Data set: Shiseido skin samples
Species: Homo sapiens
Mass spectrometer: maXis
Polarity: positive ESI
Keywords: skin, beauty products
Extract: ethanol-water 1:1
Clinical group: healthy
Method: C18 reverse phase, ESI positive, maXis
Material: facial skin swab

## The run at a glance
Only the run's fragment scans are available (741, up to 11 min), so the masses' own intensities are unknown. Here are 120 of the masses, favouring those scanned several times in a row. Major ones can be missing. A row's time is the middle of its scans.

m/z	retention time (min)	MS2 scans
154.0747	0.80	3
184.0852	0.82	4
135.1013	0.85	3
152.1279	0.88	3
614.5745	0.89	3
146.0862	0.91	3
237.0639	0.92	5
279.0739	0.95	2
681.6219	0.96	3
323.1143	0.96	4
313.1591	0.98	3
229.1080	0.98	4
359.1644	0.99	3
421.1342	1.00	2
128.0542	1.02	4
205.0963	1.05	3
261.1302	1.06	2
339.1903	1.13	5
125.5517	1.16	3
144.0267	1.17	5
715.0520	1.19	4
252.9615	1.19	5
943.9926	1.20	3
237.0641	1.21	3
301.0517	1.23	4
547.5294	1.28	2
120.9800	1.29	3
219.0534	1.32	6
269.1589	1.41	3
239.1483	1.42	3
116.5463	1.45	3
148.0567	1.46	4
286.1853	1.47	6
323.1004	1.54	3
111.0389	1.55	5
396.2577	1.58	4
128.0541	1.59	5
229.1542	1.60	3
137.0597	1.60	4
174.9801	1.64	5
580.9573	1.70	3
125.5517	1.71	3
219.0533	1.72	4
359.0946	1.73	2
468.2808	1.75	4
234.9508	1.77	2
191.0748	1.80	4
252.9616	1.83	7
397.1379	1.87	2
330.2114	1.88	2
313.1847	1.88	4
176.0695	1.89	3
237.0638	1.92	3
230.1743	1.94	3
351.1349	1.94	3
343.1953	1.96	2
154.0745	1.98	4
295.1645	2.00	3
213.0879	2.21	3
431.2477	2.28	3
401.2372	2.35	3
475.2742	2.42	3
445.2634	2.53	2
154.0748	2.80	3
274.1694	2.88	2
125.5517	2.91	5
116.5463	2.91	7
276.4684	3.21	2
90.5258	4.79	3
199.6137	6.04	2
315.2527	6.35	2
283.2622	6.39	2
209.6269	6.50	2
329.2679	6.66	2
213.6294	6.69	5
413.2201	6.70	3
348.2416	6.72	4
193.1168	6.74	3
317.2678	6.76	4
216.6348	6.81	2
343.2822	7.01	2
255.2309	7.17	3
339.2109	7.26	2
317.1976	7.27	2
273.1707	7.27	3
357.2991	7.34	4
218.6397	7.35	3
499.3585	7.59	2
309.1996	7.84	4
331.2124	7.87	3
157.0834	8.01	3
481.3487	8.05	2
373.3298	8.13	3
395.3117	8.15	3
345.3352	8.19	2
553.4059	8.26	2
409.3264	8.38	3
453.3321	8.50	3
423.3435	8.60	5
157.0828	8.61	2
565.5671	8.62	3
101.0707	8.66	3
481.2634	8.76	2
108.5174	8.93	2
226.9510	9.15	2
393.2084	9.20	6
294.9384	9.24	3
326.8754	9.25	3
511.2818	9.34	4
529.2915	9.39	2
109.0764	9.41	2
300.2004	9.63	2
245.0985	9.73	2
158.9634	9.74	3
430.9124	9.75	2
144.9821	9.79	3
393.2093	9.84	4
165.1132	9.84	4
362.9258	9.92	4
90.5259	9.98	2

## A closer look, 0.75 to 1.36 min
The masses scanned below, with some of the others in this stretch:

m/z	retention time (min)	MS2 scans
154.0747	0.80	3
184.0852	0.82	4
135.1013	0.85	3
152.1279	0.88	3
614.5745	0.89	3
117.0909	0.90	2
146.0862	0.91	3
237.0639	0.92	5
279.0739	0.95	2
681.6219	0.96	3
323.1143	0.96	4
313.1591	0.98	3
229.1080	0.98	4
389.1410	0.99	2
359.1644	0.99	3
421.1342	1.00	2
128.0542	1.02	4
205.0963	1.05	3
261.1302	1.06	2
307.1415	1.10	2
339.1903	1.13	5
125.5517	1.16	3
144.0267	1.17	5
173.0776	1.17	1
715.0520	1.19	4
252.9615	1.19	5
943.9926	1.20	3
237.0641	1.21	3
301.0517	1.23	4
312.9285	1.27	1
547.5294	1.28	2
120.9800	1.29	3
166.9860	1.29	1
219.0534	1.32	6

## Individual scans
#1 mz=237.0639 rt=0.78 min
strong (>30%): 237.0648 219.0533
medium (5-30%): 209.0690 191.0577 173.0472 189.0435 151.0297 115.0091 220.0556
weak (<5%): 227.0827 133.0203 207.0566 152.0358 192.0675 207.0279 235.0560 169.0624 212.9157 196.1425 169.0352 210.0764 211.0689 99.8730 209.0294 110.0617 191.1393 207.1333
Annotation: C14H9N2O2+; most likely C14H8N2O2 as [M+H]+. No structure assigned. A better scan would help confirm this.
Candidates for C14H8N2O2 [M+H]+, with the chance of each:
- O=c1[nH]c2cc3c4c(cccc4c2[nH]c1=O)C=C3: 20%
- O=c1ccc2nc(O)cc3c4ccccc4n1c23: 8%
- O=c1cccc(C#CC#Cc2cccc(=O)[nH]2)[nH]1: 6%
- something else: 66%
Annotated peaks:
- 207.0566 C13H7N2O+ loss of CH2O
- 209.0690 C13H9N2O+ loss of CO
- 237.0648 precursor

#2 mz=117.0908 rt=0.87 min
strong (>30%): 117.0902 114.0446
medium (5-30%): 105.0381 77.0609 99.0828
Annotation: Best ion formula, uncertain: C6H13O2+.

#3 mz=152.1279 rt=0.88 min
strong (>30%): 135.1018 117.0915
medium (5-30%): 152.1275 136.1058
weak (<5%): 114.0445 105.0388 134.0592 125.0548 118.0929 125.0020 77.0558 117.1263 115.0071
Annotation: C6H18NO3+; most likely C6H14O3 as [M+NH4]+. No structure assigned.
Candidates for C6H14O3 [M+NH4]+, with the chance of each:
- 1,1'-oxydi-2-propanol, CC(O)COCC(C)O: 17%
- poly(propylene glycol) macromolecule, CC(O)COC(C)CO: 12%
- 3-(3-hydroxypropoxy)propan-1-ol, OCCCOCCCO: 7%
- something else: 64%
Annotated peaks:
- 117.0915 C6H13O2+ loss of H2O + NH3
- 135.1018 C6H15O3+ loss of NH3
- 152.1275 precursor

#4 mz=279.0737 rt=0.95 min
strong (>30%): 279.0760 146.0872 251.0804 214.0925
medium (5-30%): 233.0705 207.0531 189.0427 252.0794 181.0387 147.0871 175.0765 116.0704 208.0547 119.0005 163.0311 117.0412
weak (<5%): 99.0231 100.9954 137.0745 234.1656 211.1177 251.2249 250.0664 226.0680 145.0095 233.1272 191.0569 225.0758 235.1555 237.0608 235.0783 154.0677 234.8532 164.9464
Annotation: Best ion formula, uncertain: C16H11N2O3+. A better scan would help confirm this.

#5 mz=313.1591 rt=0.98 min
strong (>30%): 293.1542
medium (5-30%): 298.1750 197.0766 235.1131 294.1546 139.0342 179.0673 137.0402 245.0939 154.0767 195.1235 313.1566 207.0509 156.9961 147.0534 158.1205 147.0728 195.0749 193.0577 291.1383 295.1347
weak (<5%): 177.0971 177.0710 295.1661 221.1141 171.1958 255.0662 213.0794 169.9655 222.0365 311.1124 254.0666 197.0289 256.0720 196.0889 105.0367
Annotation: Mass differences fit HF to 293.1542, C5H8 to 245.0939, C6H6 to 235.1131. No confident formula. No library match.

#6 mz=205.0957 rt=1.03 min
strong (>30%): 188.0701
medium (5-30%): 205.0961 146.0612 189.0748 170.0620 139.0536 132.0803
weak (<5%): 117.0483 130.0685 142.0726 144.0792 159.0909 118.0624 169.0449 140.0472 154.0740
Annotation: Tryptophan, C11H12N2O2, [M+H]+, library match (level 2). SMILES C(=O)(O)C(N)Cc1c[nH]c2ccccc12 Could also be O=C(O)CNCc1c[nH]c2ccccc12.
Annotated peaks:
- 132.0803 C9H10N+ loss of C2H3NO2
- 144.0792 C10H10N+ loss of CH3NO2
- 146.0612 C9H8NO+ loss of C2H5NO
- 159.0909 C10H11N2+ loss of CH2O2
- 170.0620 C11H8NO+ loss of H2O + NH3
- 188.0701 C11H10NO2+ loss of NH3
- 205.0961 precursor

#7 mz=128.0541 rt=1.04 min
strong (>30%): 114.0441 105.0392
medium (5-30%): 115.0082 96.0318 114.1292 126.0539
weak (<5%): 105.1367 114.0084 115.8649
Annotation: Best ion formula, uncertain: C6H10NS+. A better scan would help confirm this. Much of the strong signal is not assigned to this ion.

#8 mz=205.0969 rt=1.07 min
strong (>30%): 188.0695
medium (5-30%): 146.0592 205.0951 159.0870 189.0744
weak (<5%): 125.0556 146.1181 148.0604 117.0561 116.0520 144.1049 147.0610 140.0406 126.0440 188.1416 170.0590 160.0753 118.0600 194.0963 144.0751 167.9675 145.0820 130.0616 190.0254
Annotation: Likely Tryptophan, NC(Cc1c[nH]c2ccccc12)C(=O)O (C11H12N2O2, [M+H]+). A better scan would help confirm this.
Candidates for C11H12N2O2 [M+H]+, with the chance of each:
- Tryptophan, NC(Cc1c[nH]c2ccccc12)C(=O)O: 87%
- something else: 13%
Annotated peaks:
- 146.0592 C9H8NO+ loss of C2H5NO
- 188.0695 C11H10NO2+ loss of NH3
- 205.0951 precursor

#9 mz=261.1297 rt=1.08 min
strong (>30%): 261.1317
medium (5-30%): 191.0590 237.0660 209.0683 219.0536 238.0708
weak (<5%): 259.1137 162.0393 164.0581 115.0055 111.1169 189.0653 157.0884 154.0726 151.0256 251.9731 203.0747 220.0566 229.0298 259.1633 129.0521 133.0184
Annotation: Best ion formula, uncertain: C10H22NaO6+. This ion alone may not settle the call.

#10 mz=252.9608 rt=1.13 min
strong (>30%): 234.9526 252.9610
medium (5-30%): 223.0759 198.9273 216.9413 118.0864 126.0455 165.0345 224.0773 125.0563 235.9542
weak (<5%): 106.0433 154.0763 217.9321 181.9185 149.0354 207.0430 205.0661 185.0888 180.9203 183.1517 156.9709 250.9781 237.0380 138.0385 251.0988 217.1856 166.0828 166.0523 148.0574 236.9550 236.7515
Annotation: Likely inorganic or metal-containing ion. A better scan would help confirm this.

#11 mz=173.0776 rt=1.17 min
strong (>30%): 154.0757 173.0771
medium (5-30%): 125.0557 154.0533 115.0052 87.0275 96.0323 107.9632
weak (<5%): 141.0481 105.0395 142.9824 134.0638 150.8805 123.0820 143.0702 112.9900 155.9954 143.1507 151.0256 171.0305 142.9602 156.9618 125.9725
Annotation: Best ion formula, uncertain: C6H14NaO4+. This ion alone may not settle the call. Much of the strong signal is not assigned to this ion.

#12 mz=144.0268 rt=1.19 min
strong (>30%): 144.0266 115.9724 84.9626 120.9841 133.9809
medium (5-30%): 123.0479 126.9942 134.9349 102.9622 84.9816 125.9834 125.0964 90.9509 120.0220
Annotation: Likely inorganic or metal-containing ion. A better scan would help confirm this.

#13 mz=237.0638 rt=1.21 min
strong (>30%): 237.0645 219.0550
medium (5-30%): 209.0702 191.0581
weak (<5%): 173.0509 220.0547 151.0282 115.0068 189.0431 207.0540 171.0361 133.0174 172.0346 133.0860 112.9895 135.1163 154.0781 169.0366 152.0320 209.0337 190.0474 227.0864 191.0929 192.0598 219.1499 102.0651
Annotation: Best ion formula, uncertain: C14H9N2O2+. A better scan would help confirm this.
Annotated peaks:
- 209.0702 C13H9N2O+ loss of CO
- 237.0645 precursor

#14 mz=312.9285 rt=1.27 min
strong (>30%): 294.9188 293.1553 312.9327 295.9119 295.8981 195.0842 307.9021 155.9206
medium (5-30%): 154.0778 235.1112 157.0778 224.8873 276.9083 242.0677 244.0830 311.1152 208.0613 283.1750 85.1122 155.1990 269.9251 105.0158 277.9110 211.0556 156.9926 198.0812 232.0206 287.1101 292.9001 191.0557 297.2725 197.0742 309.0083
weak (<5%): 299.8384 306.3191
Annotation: Mass differences fit H2O to 294.9188, 2 H2O to 276.9083, HNCO to 269.9251. No confident formula. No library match.

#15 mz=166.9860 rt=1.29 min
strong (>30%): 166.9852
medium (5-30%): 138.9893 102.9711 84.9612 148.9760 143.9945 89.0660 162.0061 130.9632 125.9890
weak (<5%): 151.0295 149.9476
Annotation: Likely inorganic or metal-containing ion. A better scan would help confirm this.

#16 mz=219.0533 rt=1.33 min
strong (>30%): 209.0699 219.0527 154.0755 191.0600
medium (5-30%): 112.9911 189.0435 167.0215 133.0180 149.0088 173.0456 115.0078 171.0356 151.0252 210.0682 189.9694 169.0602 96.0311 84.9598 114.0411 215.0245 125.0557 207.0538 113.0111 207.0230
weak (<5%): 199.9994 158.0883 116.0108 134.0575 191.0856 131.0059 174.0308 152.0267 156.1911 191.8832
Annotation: Probably not a sample metabolite as such: calcium adduct ion, CaC7H15O5+. A better scan would help confirm this.

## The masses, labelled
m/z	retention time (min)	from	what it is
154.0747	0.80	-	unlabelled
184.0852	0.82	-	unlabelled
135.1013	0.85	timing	probably [M+H]+ of the molecule that gives 152.1279 (C6H14O3)
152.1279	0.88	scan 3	probably C6H14O3 [M+NH4]+
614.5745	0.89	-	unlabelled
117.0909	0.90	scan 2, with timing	probably [M+H-H2O]+ of the molecule that gives 152.1279 (C6H14O3)
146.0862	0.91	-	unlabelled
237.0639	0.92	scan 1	probably C14H8N2O2 [M+H]+
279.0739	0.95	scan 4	tentatively C16H11N2O3+
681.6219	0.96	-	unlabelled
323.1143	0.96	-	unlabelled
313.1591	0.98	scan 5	unlabelled
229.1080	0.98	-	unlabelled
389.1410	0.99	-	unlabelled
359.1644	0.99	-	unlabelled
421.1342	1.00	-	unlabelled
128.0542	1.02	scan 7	tentatively C6H10NS+ (the spectrum may be mixed)
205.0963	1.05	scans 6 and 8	putatively Tryptophan or an isomer, C11H12N2O2 [M+H]+
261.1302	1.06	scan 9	tentatively C10H22NaO6+
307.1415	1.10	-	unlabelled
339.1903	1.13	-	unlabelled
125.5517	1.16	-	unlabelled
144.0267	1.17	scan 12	probably an inorganic or metal-containing ion
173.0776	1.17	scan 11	tentatively C6H14NaO4+ (the spectrum may be mixed)
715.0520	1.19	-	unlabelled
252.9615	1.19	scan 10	probably an inorganic or metal-containing ion
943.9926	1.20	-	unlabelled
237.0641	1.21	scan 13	tentatively C14H9N2O2+
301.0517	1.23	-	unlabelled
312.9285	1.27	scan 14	unlabelled
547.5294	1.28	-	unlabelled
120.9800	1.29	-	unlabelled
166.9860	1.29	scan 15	probably an inorganic or metal-containing ion
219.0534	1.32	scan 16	probably a calcium adduct ion

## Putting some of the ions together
- At 0.88 min, 3 masses probably come from one molecule, C6H14O3: 152.1279 [M+NH4]+, 135.1013 [M+H]+ and 117.0909 [M+H-H2O]+.